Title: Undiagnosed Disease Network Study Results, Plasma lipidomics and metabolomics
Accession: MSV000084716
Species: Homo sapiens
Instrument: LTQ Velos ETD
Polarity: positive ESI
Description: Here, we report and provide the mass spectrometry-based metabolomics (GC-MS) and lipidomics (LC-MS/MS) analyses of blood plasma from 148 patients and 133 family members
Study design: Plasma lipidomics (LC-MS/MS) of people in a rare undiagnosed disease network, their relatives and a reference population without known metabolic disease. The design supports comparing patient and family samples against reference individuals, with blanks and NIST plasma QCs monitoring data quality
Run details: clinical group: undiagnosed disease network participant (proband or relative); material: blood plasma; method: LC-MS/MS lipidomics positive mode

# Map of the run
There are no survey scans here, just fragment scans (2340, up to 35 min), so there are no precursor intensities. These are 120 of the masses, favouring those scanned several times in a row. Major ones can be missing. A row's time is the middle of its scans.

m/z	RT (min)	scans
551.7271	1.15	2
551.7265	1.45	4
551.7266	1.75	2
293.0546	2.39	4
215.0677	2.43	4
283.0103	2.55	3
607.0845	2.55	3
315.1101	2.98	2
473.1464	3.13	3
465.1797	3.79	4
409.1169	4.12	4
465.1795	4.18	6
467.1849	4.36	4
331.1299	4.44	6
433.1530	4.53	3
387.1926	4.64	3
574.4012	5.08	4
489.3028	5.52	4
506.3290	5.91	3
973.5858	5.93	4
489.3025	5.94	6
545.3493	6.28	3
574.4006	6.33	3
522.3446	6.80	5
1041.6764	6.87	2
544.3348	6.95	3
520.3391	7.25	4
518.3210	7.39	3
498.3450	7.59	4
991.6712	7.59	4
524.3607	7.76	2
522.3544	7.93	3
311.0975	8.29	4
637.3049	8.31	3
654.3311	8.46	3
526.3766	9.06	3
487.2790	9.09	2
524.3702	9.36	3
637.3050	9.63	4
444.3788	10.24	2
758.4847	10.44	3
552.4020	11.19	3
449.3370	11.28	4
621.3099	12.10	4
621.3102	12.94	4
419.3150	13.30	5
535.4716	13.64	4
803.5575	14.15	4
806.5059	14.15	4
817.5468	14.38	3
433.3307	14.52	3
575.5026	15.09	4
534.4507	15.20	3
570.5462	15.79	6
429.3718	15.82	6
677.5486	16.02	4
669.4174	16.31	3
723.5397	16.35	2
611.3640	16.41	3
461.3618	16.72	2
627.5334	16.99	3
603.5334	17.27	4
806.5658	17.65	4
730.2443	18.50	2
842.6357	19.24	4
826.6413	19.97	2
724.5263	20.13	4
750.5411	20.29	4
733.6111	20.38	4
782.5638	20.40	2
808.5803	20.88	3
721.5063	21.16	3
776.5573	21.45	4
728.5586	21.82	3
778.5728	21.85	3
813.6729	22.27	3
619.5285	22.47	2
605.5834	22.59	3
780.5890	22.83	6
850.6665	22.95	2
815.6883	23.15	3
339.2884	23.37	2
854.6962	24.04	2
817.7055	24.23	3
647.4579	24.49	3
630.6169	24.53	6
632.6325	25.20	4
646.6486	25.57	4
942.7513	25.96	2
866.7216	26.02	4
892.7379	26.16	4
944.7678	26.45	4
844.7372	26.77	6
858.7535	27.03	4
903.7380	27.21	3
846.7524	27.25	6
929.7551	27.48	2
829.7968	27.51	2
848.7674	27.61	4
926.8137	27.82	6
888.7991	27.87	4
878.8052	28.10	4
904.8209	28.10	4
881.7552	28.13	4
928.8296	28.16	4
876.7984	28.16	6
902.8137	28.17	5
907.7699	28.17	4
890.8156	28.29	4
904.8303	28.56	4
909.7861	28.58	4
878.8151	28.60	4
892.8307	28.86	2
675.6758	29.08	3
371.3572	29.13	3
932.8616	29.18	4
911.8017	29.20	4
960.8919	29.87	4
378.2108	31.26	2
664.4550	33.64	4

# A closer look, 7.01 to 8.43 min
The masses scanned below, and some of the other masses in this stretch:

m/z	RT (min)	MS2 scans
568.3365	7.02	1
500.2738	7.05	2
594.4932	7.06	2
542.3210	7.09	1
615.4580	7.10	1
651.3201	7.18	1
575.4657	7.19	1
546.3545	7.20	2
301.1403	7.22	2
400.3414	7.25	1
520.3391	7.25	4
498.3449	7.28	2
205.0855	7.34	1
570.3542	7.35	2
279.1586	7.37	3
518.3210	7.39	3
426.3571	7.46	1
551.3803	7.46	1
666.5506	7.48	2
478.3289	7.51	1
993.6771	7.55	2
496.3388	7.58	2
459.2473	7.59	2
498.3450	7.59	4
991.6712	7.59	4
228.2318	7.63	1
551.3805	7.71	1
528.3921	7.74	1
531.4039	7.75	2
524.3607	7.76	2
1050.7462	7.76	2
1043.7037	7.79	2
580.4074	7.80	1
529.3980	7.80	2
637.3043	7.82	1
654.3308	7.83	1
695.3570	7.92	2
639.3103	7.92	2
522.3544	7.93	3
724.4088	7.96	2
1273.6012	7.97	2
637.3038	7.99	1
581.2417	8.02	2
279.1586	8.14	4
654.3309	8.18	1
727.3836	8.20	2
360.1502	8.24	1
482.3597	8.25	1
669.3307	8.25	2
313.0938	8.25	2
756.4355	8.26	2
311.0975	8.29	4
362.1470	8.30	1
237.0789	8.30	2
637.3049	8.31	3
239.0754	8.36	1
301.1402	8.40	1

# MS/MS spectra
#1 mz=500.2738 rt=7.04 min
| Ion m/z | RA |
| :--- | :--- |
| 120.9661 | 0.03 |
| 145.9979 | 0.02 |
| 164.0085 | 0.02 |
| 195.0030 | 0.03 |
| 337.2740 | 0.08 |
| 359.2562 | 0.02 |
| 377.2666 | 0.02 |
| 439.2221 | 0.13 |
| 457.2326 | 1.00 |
Tentatively the lipid LPE 18:2 (C23H44NO7P, [M+Na]+).
Assigned peaks: 337.2740 C21H37O3+ | 439.2221 C21H37NaO6P+ loss of C2H7NO | 457.2326 C21H39NaO7P+ loss of C2H5N

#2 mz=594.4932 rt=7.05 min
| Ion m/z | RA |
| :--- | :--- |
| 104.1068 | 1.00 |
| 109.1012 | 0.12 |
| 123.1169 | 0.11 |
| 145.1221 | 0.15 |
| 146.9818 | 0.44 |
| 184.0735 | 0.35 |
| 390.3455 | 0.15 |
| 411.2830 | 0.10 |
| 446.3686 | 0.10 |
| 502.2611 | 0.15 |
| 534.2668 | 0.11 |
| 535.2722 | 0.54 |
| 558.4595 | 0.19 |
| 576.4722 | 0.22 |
Small ions: 145.1221 C8H17O2+, 123.1169 C9H15+, 109.1012 C8H13+, 104.1068 C5H14NO+. Commonly read as 104.1068 (choline), though other structures fit.

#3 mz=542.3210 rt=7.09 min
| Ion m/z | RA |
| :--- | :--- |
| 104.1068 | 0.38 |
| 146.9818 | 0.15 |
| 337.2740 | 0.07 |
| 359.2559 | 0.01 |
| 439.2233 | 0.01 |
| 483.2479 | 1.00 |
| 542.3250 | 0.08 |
C26H50NNaO7P+; most likely C26H50NO7P as [M+Na]+. No structure assigned. Class: Glycerophospholipids.
Assigned peaks: 104.1068 C5H14NO+ | 146.9818 C2H5NaO4P+ | 337.2740 C21H37O3+ | 483.2479 C23H41NaO7P+ loss of C3H9N | 542.3250 C26H50NNaO7P+ precursor

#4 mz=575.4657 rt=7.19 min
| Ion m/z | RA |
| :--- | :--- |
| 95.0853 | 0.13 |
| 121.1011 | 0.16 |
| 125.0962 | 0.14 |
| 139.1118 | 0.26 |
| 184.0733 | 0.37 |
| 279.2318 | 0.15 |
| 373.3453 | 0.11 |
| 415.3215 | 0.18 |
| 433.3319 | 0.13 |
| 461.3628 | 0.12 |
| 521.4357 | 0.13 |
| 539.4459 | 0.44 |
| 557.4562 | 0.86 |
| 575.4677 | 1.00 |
Losses from the precursor: H2O to 557.4562, 2 H2O to 539.4459, 3 H2O to 521.4357. Small ions: 139.1118 C9H15O+, 125.0962 C8H13O+, 121.1011 C9H13+, 95.0853 C7H11+.

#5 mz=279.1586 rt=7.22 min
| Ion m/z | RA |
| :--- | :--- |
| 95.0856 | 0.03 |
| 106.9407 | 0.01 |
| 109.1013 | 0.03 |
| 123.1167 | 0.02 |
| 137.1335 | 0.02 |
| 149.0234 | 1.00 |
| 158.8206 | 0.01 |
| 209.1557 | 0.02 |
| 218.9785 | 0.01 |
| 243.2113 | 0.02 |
Tentatively Dibutyl phthalate, CCCCOC(=O)c1ccccc1C(=O)OCCCC or a related isomer (C16H22O4, [M+H]+).
Assigned peaks: 149.0234 C8H5O3+

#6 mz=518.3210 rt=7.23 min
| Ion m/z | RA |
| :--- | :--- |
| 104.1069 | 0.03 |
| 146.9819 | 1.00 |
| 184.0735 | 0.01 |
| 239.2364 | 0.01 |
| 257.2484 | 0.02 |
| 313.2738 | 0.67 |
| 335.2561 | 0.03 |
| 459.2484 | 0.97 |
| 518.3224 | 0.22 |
Tentatively the lipid LPC 16:0 (C24H50NO7P, [M+Na]+).
Assigned peaks: 146.9819 C2H5NaO4P+ | 313.2738 C19H37O3+ | 459.2484 C21H41NaO7P+ loss of C3H9N | 518.3224 C24H50NNaO7P+ precursor

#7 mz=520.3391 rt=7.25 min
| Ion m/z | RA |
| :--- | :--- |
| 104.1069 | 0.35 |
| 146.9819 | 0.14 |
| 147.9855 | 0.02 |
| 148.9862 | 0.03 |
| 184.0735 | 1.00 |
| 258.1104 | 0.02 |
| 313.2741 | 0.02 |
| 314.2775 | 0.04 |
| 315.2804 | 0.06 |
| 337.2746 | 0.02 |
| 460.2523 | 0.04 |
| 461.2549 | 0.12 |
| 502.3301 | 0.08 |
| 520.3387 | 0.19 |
Tentatively the lipid LPC 18:2 (C26H50NO7P, [M+H]+).
Assigned peaks: 104.1069 C5H14NO+ | 184.0735 C5H15NO4P+ | 502.3301 C26H49NO6P+ loss of H2O | 520.3387 C26H51NO7P+ precursor

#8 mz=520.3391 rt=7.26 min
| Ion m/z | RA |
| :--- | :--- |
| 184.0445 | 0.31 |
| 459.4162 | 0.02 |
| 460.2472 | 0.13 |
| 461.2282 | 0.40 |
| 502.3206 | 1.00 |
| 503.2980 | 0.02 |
Ion formula probably C26H51NO7P+. Some main peaks are unassigned, so the spectrum may be mixed.

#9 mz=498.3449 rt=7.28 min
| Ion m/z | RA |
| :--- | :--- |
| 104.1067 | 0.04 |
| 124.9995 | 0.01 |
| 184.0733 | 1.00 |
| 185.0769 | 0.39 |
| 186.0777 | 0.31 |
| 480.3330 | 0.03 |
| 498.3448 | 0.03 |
Ion formula probably C24H51NO7P+. Class: Glycerophospholipids. What was isolated is the M+2 isotope of that ion.

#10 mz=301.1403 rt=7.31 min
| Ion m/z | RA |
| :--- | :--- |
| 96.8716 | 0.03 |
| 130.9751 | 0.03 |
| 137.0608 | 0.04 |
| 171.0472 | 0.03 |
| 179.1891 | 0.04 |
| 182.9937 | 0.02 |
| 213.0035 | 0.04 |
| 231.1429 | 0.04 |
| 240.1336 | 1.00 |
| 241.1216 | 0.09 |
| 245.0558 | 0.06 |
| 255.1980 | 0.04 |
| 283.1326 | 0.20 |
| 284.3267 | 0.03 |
The ion is C16H22NaO4+. Another ion of the same compound would help confirm this.

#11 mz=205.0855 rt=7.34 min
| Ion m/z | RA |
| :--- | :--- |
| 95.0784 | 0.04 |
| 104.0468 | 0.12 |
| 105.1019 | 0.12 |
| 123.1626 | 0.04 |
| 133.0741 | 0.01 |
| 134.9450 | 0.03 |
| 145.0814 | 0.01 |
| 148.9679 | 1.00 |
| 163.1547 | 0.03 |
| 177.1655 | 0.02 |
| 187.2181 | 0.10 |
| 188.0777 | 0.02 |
Ion formula probably C12H13O3+. A better scan would help confirm this. Some main peaks are unassigned, so the spectrum may be mixed.

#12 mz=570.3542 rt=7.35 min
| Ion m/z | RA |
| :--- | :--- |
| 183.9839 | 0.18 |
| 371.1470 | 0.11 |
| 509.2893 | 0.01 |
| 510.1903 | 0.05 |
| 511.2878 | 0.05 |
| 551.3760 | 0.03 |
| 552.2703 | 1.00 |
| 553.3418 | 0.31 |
The ion is C30H53NO7P+. A better scan would help confirm this. Some main peaks are unassigned, so the spectrum may be mixed.

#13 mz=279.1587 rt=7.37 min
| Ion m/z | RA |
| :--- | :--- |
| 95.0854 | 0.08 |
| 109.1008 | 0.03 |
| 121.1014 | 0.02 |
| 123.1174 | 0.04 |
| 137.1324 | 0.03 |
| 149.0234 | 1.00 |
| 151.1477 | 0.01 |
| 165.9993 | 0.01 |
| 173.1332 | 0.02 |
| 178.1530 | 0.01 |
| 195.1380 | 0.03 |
Tentatively Dibutyl phthalate, CCCCOC(=O)c1ccccc1C(=O)OCCCC or a related isomer (C16H22O4, [M+H]+). Class: Benzene and substituted derivatives.
Assigned peaks: 95.0854 C7H11+ | 149.0234 C8H5O3+

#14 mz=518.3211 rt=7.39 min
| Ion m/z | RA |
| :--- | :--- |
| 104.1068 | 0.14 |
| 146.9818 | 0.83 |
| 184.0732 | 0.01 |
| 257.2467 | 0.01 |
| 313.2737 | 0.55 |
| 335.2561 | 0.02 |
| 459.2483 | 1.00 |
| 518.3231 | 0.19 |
Tentatively the lipid LPC 16:0 (C24H50NO7P, [M+Na]+).
Assigned peaks: 104.1068 C5H14NO+ | 146.9818 C2H5NaO4P+ | 313.2737 C19H37O3+ | 459.2483 C21H41NaO7P+ loss of C3H9N | 518.3231 C24H50NNaO7P+ precursor

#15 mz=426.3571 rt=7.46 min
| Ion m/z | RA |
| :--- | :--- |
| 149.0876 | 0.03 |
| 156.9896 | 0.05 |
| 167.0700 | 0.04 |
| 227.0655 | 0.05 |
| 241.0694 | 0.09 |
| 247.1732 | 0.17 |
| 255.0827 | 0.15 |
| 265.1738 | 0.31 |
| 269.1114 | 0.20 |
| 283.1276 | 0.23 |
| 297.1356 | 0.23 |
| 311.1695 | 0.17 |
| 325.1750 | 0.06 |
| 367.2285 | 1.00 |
The ion is C25H48NO4+. A better scan would help confirm this. Some main peaks are unassigned, so the spectrum may be mixed.

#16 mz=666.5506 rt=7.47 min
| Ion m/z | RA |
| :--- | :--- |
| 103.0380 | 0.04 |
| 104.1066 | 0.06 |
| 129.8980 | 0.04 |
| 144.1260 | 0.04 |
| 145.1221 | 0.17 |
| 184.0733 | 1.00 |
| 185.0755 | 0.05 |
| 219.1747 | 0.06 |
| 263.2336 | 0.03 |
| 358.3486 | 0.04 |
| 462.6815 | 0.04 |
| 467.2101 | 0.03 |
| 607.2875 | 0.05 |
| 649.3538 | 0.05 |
Small ions: 145.1221 C8H17O2+, 104.1066 C5H14NO+.

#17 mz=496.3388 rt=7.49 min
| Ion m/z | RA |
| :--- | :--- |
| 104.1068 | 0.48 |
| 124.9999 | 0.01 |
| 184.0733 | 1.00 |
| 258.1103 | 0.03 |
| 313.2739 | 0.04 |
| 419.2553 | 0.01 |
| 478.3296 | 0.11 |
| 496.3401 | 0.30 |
Level 3: LPC 16:0 | C24H50NO7P | [M+H]+. Branching and the place of the chain on the backbone are not determined.
Assigned peaks: 104.1068 C5H14NO+ | 184.0733 C5H15NO4P+ | 478.3296 C24H49NO6P+ loss of H2O | 496.3401 C24H51NO7P+ precursor

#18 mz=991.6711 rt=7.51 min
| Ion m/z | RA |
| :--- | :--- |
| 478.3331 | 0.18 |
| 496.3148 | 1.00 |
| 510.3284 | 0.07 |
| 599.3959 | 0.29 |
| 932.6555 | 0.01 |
Comes out with scan 17, and the two masses fit one molecule, C24H50NO7P, as [M+H]+ there and [2M+H]+ here. So this ion is probably C48H101N2O14P2+.
Assigned peaks: 599.3959 C28H61N2O7P2+

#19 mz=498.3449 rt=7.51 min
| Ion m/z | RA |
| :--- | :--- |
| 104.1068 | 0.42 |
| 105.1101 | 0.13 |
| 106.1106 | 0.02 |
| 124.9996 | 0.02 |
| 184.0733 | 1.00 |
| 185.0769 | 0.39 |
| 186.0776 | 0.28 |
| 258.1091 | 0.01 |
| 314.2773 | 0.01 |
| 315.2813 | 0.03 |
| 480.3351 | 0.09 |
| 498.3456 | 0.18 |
Ion formula probably C24H51NO7P+. What was isolated is the M+2 isotope of that ion.

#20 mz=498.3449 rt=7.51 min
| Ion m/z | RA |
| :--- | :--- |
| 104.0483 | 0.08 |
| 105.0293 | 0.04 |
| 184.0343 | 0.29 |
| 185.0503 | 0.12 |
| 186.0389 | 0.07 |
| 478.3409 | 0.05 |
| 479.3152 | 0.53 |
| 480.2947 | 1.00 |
Ion formula probably C24H51NO7P+. What was isolated is the M+2 isotope of that ion.

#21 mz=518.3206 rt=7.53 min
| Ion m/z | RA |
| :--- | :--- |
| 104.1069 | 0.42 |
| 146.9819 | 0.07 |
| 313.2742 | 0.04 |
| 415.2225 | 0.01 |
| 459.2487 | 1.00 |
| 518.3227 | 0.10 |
Probably LPC 16:0, C24H50NO7P, as [M+Na]+.
Assigned peaks: 104.1069 C5H14NO+ | 146.9819 C2H5NaO4P+ | 313.2742 C19H37O3+ | 459.2487 C21H41NaO7P+ loss of C3H9N | 518.3227 C24H50NNaO7P+ precursor

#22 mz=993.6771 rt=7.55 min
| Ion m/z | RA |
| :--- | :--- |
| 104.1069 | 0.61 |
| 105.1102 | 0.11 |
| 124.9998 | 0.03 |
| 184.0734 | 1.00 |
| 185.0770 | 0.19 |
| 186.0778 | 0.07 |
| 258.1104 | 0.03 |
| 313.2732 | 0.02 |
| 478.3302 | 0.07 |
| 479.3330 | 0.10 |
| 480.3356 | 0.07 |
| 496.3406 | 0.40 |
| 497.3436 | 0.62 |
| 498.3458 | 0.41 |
Ion formula probably C48H101N2O14P2+. What was isolated is the M+2 isotope of that ion.

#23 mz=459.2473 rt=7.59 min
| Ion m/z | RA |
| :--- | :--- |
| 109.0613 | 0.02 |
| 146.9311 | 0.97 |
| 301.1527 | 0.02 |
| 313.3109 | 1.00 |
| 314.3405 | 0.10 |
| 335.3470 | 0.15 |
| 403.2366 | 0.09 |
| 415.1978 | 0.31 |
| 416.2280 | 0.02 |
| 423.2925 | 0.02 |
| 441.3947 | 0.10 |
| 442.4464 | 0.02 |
Ion formula probably C21H41NaO7P+. A better scan would help confirm this.

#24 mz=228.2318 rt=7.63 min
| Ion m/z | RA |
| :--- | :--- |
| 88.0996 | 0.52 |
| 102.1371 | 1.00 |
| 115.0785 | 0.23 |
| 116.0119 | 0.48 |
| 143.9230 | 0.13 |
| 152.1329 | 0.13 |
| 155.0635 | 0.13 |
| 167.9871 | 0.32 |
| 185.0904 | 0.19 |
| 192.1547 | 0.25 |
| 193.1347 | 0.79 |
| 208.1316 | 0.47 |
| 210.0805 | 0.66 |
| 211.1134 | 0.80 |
Ion formula probably C14H30NO+. A better scan would help confirm this. Some main peaks are unassigned, so the spectrum may be mixed.

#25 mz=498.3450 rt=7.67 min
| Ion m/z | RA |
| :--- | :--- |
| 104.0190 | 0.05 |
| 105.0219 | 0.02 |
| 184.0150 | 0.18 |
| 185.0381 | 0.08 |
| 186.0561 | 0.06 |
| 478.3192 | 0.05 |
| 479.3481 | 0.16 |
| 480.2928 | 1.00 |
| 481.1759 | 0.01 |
Ion formula probably C24H51NO7P+. What was isolated is the M+2 isotope of that ion.

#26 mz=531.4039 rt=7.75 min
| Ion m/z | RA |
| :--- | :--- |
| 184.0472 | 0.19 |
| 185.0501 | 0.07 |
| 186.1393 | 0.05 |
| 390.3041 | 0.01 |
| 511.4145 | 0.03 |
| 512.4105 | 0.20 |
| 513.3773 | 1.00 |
Ion formula probably C33H55O5+. A better scan would help confirm this. Some main peaks are unassigned, so the spectrum may be mixed.

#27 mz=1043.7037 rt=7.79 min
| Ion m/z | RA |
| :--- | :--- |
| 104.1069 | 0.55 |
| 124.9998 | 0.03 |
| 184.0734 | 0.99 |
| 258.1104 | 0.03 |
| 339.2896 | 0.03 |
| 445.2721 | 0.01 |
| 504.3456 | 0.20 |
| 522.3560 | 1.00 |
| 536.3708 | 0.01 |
The ion is C52H105N2O14P2+.
Assigned peaks: 104.1069 C5H14NO+ | 184.0734 C5H15NO4P+

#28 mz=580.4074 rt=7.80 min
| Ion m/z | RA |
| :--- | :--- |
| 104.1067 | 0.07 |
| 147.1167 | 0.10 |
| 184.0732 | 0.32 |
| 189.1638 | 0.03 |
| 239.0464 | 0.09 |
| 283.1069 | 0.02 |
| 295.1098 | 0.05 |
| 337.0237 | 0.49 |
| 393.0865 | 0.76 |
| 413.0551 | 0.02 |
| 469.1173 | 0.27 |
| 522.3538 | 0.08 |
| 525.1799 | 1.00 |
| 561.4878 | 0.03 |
Ion formula probably C28H59N3O7P+. A better scan would help confirm this. Some main peaks are unassigned, so the spectrum may be mixed.

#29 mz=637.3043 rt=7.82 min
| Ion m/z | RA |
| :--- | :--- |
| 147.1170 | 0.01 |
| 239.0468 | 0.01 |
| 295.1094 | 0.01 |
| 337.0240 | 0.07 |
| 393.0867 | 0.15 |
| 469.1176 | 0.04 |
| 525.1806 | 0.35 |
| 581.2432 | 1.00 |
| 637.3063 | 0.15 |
Ion formula probably C33H51O8P2+. Another ion of the same compound would help confirm this.
Assigned peaks: 337.0240 C11H15O8P2+ | 393.0867 C15H23O8P2+ | 525.1806 C25H35O8P2+ | 581.2432 C29H43O8P2+ loss of C4H8 | 637.3063 C33H51O8P2+ precursor

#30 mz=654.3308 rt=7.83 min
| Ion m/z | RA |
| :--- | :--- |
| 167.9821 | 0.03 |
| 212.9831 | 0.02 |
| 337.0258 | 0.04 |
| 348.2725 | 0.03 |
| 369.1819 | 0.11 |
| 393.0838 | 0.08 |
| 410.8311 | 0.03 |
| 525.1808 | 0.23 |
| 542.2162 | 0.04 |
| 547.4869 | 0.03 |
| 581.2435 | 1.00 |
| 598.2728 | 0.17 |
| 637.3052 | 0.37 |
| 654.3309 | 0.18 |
Ion formula probably C33H54NO8P2+.
Possible structures for C33H50O8P2 [M+NH4]+ (probability): 0.33 CC(C)(C)c1ccc(OP2(=O)OCC3(CO2)COP(=O)(Oc2ccc(C(C)(C)C)cc2C(C)(C)C)OC3)c(C(C)(C)C)c1 | 0.67 something else
Assigned peaks: 369.1819 C19H30O5P+ | 525.1808 C25H35O8P2+ | 581.2435 C29H43O8P2+ loss of C4H11N | 637.3052 C33H51O8P2+ loss of NH3 | 654.3309 C33H54NO8P2+ precursor

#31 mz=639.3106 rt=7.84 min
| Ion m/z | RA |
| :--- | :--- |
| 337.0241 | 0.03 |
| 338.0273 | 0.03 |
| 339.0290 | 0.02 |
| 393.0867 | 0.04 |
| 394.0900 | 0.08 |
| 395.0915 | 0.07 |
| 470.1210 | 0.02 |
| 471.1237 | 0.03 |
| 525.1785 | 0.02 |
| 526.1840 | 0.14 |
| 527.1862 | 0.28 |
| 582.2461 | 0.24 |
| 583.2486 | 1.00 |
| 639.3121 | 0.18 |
Losses from the precursor: C4H8 to 583.2486. Tentative formulas, best first: C31H47N2O12+ 0.17.

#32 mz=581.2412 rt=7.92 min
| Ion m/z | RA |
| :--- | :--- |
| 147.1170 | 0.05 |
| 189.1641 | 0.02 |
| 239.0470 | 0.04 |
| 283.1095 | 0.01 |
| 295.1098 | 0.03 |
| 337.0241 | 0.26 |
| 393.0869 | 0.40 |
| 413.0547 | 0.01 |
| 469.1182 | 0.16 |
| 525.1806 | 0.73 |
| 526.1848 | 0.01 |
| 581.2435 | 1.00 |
Losses from the precursor: C4H8 to 525.1806. Small ions: 147.1170 C11H15+. Tentative formulas, best first: C29H43O8P2+ 0.22.

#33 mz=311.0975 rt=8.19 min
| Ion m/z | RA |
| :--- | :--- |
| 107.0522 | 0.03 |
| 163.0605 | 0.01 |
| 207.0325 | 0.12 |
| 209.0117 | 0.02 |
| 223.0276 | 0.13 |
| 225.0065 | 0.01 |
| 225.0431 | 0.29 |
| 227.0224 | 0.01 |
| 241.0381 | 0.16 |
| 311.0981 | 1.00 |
Likely siloxane background ion.

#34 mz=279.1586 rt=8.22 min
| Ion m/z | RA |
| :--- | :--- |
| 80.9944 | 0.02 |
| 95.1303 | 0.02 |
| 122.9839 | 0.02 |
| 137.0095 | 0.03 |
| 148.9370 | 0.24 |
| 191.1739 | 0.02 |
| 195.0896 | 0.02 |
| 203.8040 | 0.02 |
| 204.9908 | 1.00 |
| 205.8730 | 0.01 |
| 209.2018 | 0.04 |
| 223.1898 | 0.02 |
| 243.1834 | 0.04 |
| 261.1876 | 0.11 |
The ion is C16H23O4+. A better scan would help confirm this. Some main peaks are unassigned, so the spectrum may be mixed.

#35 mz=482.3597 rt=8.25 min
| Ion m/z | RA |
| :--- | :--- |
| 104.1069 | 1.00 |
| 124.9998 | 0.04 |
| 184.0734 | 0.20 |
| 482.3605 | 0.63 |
Probably LPC O-16:0, C24H52NO6P, as [M+H]+.
Assigned peaks: 104.1069 C5H14NO+ | 184.0734 C5H15NO4P+ | 482.3605 C24H53NO6P+ precursor

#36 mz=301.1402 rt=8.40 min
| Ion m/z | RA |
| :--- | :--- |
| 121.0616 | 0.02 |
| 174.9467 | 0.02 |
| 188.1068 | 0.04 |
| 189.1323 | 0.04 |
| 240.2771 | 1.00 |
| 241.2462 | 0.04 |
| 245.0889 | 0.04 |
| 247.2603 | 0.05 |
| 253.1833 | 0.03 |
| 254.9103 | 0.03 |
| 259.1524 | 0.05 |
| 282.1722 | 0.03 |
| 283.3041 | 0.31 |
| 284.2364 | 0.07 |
Ion formula probably C16H22NaO4+. A better scan would help confirm this.

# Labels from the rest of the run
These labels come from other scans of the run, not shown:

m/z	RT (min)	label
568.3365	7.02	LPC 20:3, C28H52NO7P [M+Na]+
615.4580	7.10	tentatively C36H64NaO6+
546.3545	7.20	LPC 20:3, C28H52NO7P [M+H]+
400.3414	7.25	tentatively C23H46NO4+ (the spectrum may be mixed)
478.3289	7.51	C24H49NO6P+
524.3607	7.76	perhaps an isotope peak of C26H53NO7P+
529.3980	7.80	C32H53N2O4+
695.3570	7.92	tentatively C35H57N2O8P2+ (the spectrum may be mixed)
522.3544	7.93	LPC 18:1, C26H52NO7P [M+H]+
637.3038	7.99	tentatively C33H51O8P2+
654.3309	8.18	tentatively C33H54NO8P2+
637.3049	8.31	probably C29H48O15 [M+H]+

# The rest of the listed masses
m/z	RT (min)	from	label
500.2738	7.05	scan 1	tentatively LPE 18:2, C23H44NO7P [M+Na]+
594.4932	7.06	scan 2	not assigned
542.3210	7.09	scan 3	probably C26H50NO7P [M+Na]+
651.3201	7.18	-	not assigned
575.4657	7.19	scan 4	not assigned
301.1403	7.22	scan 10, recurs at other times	probably C16H22NaO4+ (perhaps background, or a peak's tail)
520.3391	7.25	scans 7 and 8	tentatively LPC 18:2, C26H50NO7P [M+H]+
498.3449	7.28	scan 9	perhaps an isotope peak of C24H51NO7P+
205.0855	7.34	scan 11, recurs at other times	tentatively C12H13O3+ (the spectrum may be mixed) (perhaps background, or a peak's tail)
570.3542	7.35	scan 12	probably C30H53NO7P+ (the spectrum may be mixed)
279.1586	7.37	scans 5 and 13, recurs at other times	tentatively Dibutyl phthalate or an isomer, C16H22O4 [M+H]+, usually a lab contaminant (perhaps background, or a peak's tail)
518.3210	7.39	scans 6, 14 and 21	likely LPC 16:0, C24H50NO7P [M+Na]+
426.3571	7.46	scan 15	probably C25H48NO4+ (the spectrum may be mixed)
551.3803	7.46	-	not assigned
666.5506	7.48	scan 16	not assigned
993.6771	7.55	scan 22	perhaps an isotope peak of C48H101N2O14P2+
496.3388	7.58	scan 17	LPC 16:0, C24H50NO7P [M+H]+
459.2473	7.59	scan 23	tentatively C21H41NaO7P+
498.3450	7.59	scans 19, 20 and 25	perhaps an isotope peak of C24H51NO7P+
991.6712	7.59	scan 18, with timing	probably [2M+H]+ of the molecule that gives 496.3388 (LPC 16:0)
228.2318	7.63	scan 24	tentatively C14H30NO+ (the spectrum may be mixed)
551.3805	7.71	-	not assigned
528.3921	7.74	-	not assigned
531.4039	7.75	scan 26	tentatively C33H55O5+ (the spectrum may be mixed)
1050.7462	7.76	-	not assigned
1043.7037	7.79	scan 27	C52H105N2O14P2+
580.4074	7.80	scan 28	tentatively C28H59N3O7P+ (the spectrum may be mixed)
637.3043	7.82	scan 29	tentatively C33H51O8P2+
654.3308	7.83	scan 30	tentatively C33H54NO8P2+
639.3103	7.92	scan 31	not assigned
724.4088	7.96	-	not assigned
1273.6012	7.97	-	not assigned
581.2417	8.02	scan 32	not assigned
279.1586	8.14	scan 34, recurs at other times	probably C16H23O4+ (the spectrum may be mixed) (perhaps background, or a peak's tail)
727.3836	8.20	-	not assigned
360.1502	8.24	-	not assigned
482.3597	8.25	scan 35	likely LPC O-16:0, C24H52NO6P [M+H]+
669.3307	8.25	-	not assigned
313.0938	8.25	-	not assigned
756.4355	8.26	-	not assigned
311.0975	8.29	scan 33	probably a siloxane background ion
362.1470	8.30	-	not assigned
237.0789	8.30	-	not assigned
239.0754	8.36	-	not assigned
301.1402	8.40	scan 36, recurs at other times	tentatively C16H22NaO4+ (perhaps background, or a peak's tail)

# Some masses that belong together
- At 7.58 min, 2 masses probably come from one molecule, LPC 16:0 (C24H50NO7P): 496.3388 [M+H]+ and 991.6712 [2M+H]+.